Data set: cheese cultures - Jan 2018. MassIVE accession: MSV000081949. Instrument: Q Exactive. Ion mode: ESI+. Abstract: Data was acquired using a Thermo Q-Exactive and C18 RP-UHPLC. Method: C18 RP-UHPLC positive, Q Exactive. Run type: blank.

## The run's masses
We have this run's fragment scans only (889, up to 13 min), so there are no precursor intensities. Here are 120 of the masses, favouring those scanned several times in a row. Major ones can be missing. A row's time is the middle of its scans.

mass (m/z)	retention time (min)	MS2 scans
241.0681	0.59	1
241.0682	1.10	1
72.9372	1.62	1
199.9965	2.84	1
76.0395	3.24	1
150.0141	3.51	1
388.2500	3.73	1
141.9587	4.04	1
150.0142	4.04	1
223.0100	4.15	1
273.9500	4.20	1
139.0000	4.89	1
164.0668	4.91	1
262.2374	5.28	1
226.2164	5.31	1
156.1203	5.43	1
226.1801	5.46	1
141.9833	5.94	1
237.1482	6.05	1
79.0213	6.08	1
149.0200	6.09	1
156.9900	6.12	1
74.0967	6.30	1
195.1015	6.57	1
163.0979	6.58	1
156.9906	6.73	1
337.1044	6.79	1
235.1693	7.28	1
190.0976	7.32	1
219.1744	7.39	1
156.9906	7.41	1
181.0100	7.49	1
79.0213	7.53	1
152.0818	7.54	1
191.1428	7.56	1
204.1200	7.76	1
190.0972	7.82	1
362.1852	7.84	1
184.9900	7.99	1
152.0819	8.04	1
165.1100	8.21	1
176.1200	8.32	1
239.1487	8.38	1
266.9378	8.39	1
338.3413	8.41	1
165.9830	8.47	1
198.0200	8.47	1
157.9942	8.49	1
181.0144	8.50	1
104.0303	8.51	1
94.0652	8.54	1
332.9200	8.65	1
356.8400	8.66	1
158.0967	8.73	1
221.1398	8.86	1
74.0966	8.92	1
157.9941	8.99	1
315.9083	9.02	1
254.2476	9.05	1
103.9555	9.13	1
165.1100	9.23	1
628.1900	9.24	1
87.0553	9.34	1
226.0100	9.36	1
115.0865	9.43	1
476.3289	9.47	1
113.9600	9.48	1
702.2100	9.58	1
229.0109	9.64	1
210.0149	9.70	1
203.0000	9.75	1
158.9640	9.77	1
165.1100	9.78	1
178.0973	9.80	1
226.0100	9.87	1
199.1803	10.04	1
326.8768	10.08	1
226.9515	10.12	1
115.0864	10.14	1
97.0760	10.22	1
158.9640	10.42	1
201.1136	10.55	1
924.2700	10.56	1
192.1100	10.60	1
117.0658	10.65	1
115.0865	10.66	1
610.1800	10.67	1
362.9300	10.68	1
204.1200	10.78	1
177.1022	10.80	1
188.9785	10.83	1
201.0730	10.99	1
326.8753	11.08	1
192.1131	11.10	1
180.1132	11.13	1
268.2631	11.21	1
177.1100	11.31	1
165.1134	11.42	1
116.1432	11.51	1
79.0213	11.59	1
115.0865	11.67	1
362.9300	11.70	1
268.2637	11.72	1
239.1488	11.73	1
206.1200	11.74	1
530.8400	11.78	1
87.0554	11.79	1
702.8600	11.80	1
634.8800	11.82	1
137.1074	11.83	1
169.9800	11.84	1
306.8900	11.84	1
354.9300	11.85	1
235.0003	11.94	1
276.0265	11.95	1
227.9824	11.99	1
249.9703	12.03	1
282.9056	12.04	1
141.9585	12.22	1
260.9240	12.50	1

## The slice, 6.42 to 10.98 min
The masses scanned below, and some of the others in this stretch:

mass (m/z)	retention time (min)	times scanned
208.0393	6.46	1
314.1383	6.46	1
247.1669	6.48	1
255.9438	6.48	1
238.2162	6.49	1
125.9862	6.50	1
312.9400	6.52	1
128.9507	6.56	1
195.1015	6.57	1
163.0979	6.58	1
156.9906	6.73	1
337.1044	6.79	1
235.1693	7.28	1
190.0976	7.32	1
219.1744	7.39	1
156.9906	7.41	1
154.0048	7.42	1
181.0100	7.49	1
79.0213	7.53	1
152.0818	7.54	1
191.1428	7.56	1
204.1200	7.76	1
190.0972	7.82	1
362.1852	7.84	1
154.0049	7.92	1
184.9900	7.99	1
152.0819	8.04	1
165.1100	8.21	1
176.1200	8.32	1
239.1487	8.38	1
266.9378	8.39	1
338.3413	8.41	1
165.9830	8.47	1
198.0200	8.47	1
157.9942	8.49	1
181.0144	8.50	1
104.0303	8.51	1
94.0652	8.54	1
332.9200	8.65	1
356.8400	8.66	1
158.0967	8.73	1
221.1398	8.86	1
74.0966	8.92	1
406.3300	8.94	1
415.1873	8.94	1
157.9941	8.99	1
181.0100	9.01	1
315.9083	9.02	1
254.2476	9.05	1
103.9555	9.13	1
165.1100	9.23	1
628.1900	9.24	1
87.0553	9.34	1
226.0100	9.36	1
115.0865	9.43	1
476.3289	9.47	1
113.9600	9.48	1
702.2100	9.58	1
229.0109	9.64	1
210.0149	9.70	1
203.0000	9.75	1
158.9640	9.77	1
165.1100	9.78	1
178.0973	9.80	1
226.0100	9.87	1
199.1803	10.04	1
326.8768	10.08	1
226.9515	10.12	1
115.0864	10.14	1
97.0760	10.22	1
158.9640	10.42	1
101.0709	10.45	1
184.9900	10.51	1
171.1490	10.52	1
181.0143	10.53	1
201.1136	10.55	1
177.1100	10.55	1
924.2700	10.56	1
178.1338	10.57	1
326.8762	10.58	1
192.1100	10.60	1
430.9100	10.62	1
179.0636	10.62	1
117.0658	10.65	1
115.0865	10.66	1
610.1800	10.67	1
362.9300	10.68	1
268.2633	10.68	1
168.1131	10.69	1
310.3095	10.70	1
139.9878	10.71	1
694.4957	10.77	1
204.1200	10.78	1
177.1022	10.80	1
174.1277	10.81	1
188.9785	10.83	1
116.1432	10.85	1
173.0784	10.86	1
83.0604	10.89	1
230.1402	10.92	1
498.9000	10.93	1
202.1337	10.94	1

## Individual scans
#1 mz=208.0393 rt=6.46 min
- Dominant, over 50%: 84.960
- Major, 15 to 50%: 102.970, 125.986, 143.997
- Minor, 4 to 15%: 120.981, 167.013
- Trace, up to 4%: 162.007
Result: Reads as calcium adduct ion (CaC7H10N3O2+). Estimated probability 0.80.

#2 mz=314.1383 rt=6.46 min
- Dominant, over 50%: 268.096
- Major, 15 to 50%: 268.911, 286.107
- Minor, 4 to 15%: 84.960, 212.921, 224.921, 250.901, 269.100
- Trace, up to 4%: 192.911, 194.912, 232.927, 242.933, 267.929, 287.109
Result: Likely Coumarin 314, CCOC(=O)c1cc2cc3c4c(c2oc1=O)CCCN4CCC3 or a close isomer (C18H19NO4, [M+H]+). Estimated probability 0.78.
Candidates for C18H19NO4 [M+H]+, with the chance of each:
0.43 Coumarin 314, CCOC(=O)c1cc2cc3c4c(c2oc1=O)CCCN4CCC3
0.57 other
Fragment ions:
286.107 C16H16NO4+ (loss of C2H4)
268.096 C16H14NO3+ (loss of C2H6O)

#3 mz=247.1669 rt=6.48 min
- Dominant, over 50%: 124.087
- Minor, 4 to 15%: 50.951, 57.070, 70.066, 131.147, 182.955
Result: Possibly a dimer of the ion at 124.087.

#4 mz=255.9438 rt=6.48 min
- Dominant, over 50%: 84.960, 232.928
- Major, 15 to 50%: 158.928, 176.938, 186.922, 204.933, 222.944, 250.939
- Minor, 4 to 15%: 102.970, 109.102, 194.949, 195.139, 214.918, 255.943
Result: Likely inorganic or metal-containing ion. Estimated probability 0.80.

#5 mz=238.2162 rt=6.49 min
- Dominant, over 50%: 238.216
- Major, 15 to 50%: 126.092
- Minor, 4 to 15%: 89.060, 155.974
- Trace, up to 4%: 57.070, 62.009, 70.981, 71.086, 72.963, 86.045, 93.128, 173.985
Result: Best ion formula, uncertain: C15H28NO+.

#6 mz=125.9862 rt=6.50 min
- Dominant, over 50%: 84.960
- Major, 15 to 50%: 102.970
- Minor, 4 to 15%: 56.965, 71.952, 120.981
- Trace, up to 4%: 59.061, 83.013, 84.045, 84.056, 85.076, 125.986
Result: Reads as calcium adduct ion (CaC3H4NO2+). Estimated probability 0.65.

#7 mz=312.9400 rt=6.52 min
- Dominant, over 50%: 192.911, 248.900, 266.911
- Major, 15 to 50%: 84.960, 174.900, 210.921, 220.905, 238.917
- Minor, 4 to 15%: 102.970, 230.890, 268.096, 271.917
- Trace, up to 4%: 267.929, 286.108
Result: Likely inorganic or metal-containing ion. Estimated probability 0.80.

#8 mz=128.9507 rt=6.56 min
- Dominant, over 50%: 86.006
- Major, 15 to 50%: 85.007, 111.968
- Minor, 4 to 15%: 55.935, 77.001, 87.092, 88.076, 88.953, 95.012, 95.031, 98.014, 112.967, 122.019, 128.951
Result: Best ion formula, uncertain: C2H3Cl2O2+. The call may need more than this one scan. Some main peaks are unassigned, so the spectrum may be mixed.

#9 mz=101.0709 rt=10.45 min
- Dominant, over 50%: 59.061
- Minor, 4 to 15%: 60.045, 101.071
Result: C4H9N2O+; most likely C4H8N2O as [M+H]+. No structure assigned. Estimated probability 0.82. Likely class: Carboxylic acids and derivatives.
Candidates for C4H8N2O [M+H]+, with the chance of each:
0.18 N-(1-aminoethylidene)acetamide, CC(=O)N=C(C)N
0.05 N-(methyliminomethyl)acetamide, CN=CNC(C)=O
0.77 other
Fragment ions:
101.071 C4H9N2O+ precursor
60.045 C2H6NO+ (loss of C2H3N)
59.061 C2H7N2+ (loss of C2H2O)

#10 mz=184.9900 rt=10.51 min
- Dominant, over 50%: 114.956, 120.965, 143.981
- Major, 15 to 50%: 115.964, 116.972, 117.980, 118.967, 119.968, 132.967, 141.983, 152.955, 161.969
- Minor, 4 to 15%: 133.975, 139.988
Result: Likely inorganic or metal-containing ion. Estimated probability 0.80.

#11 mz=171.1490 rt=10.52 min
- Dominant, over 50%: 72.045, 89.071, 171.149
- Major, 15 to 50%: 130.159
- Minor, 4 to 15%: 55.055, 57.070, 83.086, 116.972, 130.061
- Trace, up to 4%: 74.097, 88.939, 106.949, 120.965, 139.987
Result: [M+H]+ of C9H18N2O; best candidate, uncertain: 3-Cyclohexyl-1,1-dimethylurea, CN(C)C(=O)NC1CCCCC1. Estimated probability 0.54.
Candidates for C9H18N2O [M+H]+, with the chance of each:
0.54 3-Cyclohexyl-1,1-dimethylurea, CN(C)C(=O)NC1CCCCC1
0.46 other
Fragment ions:
171.149 C9H19N2O+ precursor
89.071 C3H9N2O+ (loss of C6H10)
83.086 C6H11+ (loss of C3H8N2O)
72.045 C3H6NO+ (loss of C6H13N)
57.070 C4H9+
55.055 C4H7+

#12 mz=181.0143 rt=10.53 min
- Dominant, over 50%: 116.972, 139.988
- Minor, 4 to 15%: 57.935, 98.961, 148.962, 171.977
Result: Likely inorganic or metal-containing ion. Estimated probability 0.80.

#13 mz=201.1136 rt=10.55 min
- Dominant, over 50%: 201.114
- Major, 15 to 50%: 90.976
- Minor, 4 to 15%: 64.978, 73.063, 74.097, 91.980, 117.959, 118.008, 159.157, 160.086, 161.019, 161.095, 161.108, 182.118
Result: Best ion formula, uncertain: C11H13N4+. The call may need more than this one scan.

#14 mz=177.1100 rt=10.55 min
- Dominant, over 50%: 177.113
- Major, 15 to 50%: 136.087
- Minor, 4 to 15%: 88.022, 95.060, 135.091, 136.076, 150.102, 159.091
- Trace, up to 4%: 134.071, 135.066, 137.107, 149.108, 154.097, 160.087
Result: No annotation.

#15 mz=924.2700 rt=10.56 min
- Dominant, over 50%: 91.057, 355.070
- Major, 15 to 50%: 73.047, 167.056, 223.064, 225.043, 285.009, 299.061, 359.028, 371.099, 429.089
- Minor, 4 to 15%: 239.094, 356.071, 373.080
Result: Likely siloxane background ion. Estimated probability 0.95.

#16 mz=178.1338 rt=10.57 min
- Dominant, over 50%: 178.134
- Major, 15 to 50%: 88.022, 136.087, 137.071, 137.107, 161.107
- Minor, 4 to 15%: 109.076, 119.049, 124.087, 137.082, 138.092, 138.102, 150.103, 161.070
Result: Best ion formula, uncertain: C10H16N3+. Estimated probability 0.78.
Fragment ions:
178.134 C10H16N3+ precursor
161.107 C10H13N2+ (loss of NH3)
150.103 C8H12N3+ (loss of C2H4)
138.102 C7H12N3+ (loss of C3H4)
137.107 C8H13N2+ (loss of C2H3N)
136.087 C7H10N3+ (loss of C3H6)
124.087 C6H10N3+ (loss of C4H6)
109.076 C6H9N2+ (loss of C4H7N)

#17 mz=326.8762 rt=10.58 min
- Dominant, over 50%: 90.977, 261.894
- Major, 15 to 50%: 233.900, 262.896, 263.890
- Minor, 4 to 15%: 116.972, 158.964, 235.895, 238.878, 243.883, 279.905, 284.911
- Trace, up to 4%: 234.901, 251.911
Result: Likely inorganic or metal-containing ion. Estimated probability 0.80.

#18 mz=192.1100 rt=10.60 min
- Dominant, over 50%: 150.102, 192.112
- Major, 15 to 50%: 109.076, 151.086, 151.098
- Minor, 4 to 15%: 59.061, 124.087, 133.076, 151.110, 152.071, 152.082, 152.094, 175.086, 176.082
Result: Candidate ion formulas, none certain: C8H15N3NaO+, score 0.10.

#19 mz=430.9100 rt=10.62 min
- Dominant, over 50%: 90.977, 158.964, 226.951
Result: Likely salt cluster ion. Estimated probability 0.80.

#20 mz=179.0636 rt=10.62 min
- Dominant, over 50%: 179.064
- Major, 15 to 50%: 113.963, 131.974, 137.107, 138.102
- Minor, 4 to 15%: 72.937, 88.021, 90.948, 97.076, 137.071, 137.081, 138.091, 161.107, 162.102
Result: No annotation.

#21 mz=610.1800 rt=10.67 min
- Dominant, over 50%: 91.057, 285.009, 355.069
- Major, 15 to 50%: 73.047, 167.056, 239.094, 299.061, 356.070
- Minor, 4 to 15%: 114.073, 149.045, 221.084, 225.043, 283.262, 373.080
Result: Likely siloxane background ion. Estimated probability 0.95.

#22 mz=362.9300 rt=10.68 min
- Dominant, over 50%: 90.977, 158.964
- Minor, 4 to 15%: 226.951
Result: Likely salt cluster ion. Estimated probability 0.97.

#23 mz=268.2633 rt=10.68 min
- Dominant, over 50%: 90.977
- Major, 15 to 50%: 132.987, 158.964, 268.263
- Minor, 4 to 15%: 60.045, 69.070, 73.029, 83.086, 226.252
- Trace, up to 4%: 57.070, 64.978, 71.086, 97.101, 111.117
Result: Best ion formula, uncertain: C17H34NO+. The call may need more than this one scan. Some main peaks are unassigned, so the spectrum may be mixed.

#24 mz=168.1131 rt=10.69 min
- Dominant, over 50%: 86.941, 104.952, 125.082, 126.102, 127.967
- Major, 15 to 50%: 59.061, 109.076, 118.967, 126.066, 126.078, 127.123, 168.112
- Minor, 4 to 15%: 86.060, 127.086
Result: Ion formula C8H14N3O+; adduct and structure open. This ion alone may not settle the call.

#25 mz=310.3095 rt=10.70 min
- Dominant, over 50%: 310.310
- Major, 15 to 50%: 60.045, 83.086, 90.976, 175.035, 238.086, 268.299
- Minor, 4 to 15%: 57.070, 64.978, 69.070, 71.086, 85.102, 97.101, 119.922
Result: [M+H]+ of C20H39NO; a weak lead is N-[(Z)-octadec-9-enyl]acetamide, CCCCCCCCC=CCCCCCCCCNC(C)=O or something close to it. Estimated probability 0.55.
Fragment ions:
310.310 C20H40NO+ precursor
268.299 C18H38N+ (loss of C2H2O)
97.101 C7H13+
85.102 C6H13+
83.086 C6H11+
71.086 C5H11+
69.070 C5H9+
60.045 C2H6NO+
57.070 C4H9+

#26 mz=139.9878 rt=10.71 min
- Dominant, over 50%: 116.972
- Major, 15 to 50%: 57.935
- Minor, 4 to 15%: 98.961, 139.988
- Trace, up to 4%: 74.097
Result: Reads as nickel adduct ion (NiC4H6N2+). Estimated probability 0.60.

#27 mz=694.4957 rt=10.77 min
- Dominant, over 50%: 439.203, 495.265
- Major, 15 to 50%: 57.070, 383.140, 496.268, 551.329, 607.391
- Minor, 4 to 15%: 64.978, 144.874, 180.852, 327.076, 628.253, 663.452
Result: Mass differences fit CH5N to 663.452. Candidate ion formulas, none certain: C36H74NO7P2+, score 0.25.

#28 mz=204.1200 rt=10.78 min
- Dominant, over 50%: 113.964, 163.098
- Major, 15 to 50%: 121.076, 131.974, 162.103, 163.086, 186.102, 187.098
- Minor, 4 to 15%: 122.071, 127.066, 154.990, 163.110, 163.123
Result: Not annotated.

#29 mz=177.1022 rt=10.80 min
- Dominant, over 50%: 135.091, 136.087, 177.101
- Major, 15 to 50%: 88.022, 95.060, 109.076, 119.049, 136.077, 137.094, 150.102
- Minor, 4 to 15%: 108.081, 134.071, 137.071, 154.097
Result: Best ion formula, uncertain: C10H13N2O+. The call may need more than this one scan.

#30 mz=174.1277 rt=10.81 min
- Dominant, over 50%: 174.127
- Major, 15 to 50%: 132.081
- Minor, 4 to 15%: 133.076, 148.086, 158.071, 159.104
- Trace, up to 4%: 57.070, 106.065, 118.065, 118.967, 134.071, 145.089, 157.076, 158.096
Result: [M+H]+ of C12H15N; best candidate, uncertain: 2,2,4-Trimethyl-1,2-dihydroquinoline, CC1=CC(C)(C)Nc2ccccc21. Estimated probability 0.61.
Candidates for C12H15N [M+H]+, with the chance of each:
0.61 2,2,4-Trimethyl-1,2-dihydroquinoline, CC1=CC(C)(C)Nc2ccccc21
0.39 other
Fragment ions:
174.127 C12H16N+ precursor
159.104 C11H13N+•
158.096 C11H12N+ (loss of CH4)
145.089 C10H11N+•
132.081 C9H10N+ (loss of C3H6)
118.065 C8H8N+ (loss of C4H8)
106.065 C7H8N+ (loss of C5H8)
57.070 C4H9+

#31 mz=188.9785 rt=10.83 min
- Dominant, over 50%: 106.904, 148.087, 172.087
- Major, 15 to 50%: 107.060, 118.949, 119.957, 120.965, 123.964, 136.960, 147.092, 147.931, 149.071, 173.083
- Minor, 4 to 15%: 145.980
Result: Not annotated.

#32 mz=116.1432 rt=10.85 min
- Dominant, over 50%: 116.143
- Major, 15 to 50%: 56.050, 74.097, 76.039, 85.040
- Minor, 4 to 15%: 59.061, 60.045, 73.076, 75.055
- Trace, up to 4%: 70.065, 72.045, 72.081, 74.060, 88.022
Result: C7H18N+; most likely C7H17N as [M+H]+. No structure assigned.

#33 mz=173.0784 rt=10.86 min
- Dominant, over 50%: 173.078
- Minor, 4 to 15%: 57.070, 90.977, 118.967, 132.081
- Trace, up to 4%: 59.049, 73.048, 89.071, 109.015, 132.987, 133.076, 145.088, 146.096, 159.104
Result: Best ion formula, uncertain: C6H14NaO4+.

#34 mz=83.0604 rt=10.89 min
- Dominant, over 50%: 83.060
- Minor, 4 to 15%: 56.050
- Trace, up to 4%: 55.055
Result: C4H7N2+; most likely C4H6N2 as [M+H]+. No structure assigned. A better scan would help confirm this. Estimated probability 0.90.
Candidates for C4H6N2 [M+H]+, with the chance of each:
0.47 Fomepizole, Cc1cn[nH]c1
0.05 4-methylimidazole, Cc1cnc[nH]1
0.03 N-methylpyrazole, Cn1cccn1
0.45 other
Fragment ions:
83.060 C4H7N2+ precursor
56.050 C3H6N+ (loss of HCN)

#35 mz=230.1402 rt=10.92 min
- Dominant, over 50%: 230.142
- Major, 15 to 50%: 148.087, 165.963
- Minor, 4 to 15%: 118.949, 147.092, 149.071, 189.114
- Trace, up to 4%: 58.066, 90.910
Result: Best ion formula, uncertain: C12H16N5+. A better scan would help confirm this. Estimated probability 0.74.
Fragment ions:
230.142 C12H16N5+ precursor
189.114 C10H13N4+ (loss of C2H3N)
149.071 C6H7N5+•
148.087 C8H10N3+ (loss of C4H6N2)
147.092 C9H11N2+ (loss of C3H5N3)
58.066 C3H8N+

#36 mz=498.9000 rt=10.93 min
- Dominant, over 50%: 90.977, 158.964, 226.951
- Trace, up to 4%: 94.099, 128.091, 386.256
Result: Likely salt cluster ion. Estimated probability 0.96.

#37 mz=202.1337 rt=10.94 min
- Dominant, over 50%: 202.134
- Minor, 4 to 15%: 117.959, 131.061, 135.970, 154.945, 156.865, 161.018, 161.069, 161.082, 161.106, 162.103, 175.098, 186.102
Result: Ion formula C12H16N3+; adduct and structure open. A better scan would help confirm this.

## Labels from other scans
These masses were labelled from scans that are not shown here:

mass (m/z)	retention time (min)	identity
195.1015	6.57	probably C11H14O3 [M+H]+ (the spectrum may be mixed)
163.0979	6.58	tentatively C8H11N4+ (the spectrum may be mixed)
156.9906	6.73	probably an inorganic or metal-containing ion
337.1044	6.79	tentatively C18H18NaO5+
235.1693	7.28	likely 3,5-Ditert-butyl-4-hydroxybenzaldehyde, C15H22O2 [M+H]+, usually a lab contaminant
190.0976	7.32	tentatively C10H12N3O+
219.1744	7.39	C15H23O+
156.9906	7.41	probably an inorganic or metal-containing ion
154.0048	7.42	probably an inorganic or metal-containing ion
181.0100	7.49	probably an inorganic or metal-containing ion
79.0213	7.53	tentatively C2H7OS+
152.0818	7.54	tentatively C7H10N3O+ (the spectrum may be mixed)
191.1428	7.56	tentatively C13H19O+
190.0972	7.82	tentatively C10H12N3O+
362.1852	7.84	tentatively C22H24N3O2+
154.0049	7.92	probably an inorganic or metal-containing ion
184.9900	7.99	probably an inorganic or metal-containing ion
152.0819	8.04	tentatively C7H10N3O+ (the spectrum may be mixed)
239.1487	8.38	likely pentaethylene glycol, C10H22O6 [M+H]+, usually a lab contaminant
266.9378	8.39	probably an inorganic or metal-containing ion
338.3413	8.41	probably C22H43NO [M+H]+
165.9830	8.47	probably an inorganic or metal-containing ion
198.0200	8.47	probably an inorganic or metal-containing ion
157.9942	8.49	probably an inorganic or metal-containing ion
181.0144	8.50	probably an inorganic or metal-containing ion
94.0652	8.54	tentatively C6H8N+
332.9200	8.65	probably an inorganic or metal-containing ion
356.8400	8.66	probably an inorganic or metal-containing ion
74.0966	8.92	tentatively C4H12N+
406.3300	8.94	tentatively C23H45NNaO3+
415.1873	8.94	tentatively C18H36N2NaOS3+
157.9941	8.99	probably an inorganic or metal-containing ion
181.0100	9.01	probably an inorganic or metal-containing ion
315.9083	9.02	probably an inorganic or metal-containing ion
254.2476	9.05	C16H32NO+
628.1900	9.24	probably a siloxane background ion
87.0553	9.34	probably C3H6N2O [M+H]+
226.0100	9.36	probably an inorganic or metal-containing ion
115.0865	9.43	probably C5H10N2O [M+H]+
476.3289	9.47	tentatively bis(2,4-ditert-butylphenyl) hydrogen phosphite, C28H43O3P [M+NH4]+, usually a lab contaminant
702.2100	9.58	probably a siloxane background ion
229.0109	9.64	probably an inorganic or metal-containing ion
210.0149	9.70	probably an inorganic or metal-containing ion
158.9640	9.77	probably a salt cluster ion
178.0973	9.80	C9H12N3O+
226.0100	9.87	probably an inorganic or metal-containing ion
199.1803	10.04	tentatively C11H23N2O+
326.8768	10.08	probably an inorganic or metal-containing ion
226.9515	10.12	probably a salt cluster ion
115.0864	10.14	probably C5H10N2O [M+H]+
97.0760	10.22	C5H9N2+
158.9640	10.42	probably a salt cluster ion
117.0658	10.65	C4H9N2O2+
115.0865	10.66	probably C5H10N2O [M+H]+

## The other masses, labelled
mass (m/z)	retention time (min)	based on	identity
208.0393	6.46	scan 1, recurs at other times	probably a calcium adduct ion (perhaps background, or a peak's tail)
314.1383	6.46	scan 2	likely Coumarin 314 or an isomer, C18H19NO4 [M+H]+, usually a lab contaminant
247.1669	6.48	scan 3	unknown
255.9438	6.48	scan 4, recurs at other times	probably an inorganic or metal-containing ion (perhaps background, or a peak's tail)
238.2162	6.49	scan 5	tentatively C15H28NO+
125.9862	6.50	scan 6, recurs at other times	probably a calcium adduct ion (perhaps background, or a peak's tail)
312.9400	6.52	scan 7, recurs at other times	probably an inorganic or metal-containing ion (perhaps background, or a peak's tail)
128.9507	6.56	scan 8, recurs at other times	tentatively C2H3Cl2O2+ (the spectrum may be mixed) (perhaps background, or a peak's tail)
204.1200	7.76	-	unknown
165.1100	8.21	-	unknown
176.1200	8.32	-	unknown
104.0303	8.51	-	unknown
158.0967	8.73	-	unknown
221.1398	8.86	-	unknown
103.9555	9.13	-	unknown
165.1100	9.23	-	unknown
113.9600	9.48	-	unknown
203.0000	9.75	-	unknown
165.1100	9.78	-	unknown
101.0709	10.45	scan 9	probably C4H8N2O [M+H]+
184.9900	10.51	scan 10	probably an inorganic or metal-containing ion
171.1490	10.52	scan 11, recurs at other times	tentatively 3-Cyclohexyl-1,1-dimethylurea, C9H18N2O [M+H]+ (perhaps background, or a peak's tail)
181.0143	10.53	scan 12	probably an inorganic or metal-containing ion
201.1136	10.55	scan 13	tentatively C11H13N4+
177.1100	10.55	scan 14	unknown
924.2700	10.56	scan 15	probably a siloxane background ion
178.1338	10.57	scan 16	tentatively C10H16N3+
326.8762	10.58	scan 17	probably an inorganic or metal-containing ion
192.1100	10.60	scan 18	unknown
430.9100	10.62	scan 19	probably a salt cluster ion
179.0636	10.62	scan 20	unknown
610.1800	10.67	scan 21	probably a siloxane background ion
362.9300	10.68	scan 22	probably a salt cluster ion
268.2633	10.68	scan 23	tentatively C17H34NO+ (the spectrum may be mixed)
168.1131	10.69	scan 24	probably C8H14N3O+
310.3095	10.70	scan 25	tentatively N-[(Z)-octadec-9-enyl]acetamide or an isomer, C20H39NO [M+H]+, usually a lab contaminant
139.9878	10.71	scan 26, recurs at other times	probably a nickel adduct ion (perhaps background, or a peak's tail)
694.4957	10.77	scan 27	unknown
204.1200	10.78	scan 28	unknown
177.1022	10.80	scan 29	tentatively C10H13N2O+
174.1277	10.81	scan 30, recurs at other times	tentatively 2,2,4-Trimethyl-1,2-dihydroquinoline, C12H15N [M+H]+, usually a lab contaminant (perhaps background, or a peak's tail)
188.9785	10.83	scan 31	unknown
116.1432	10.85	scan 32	probably C7H17N [M+H]+
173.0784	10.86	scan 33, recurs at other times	tentatively C6H14NaO4+ (perhaps background, or a peak's tail)
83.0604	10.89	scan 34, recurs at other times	probably C4H6N2 [M+H]+ (perhaps background, or a peak's tail)
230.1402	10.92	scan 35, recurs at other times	tentatively C12H16N5+ (perhaps background, or a peak's tail)
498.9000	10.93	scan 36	probably a salt cluster ion
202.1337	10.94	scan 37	probably C12H16N3+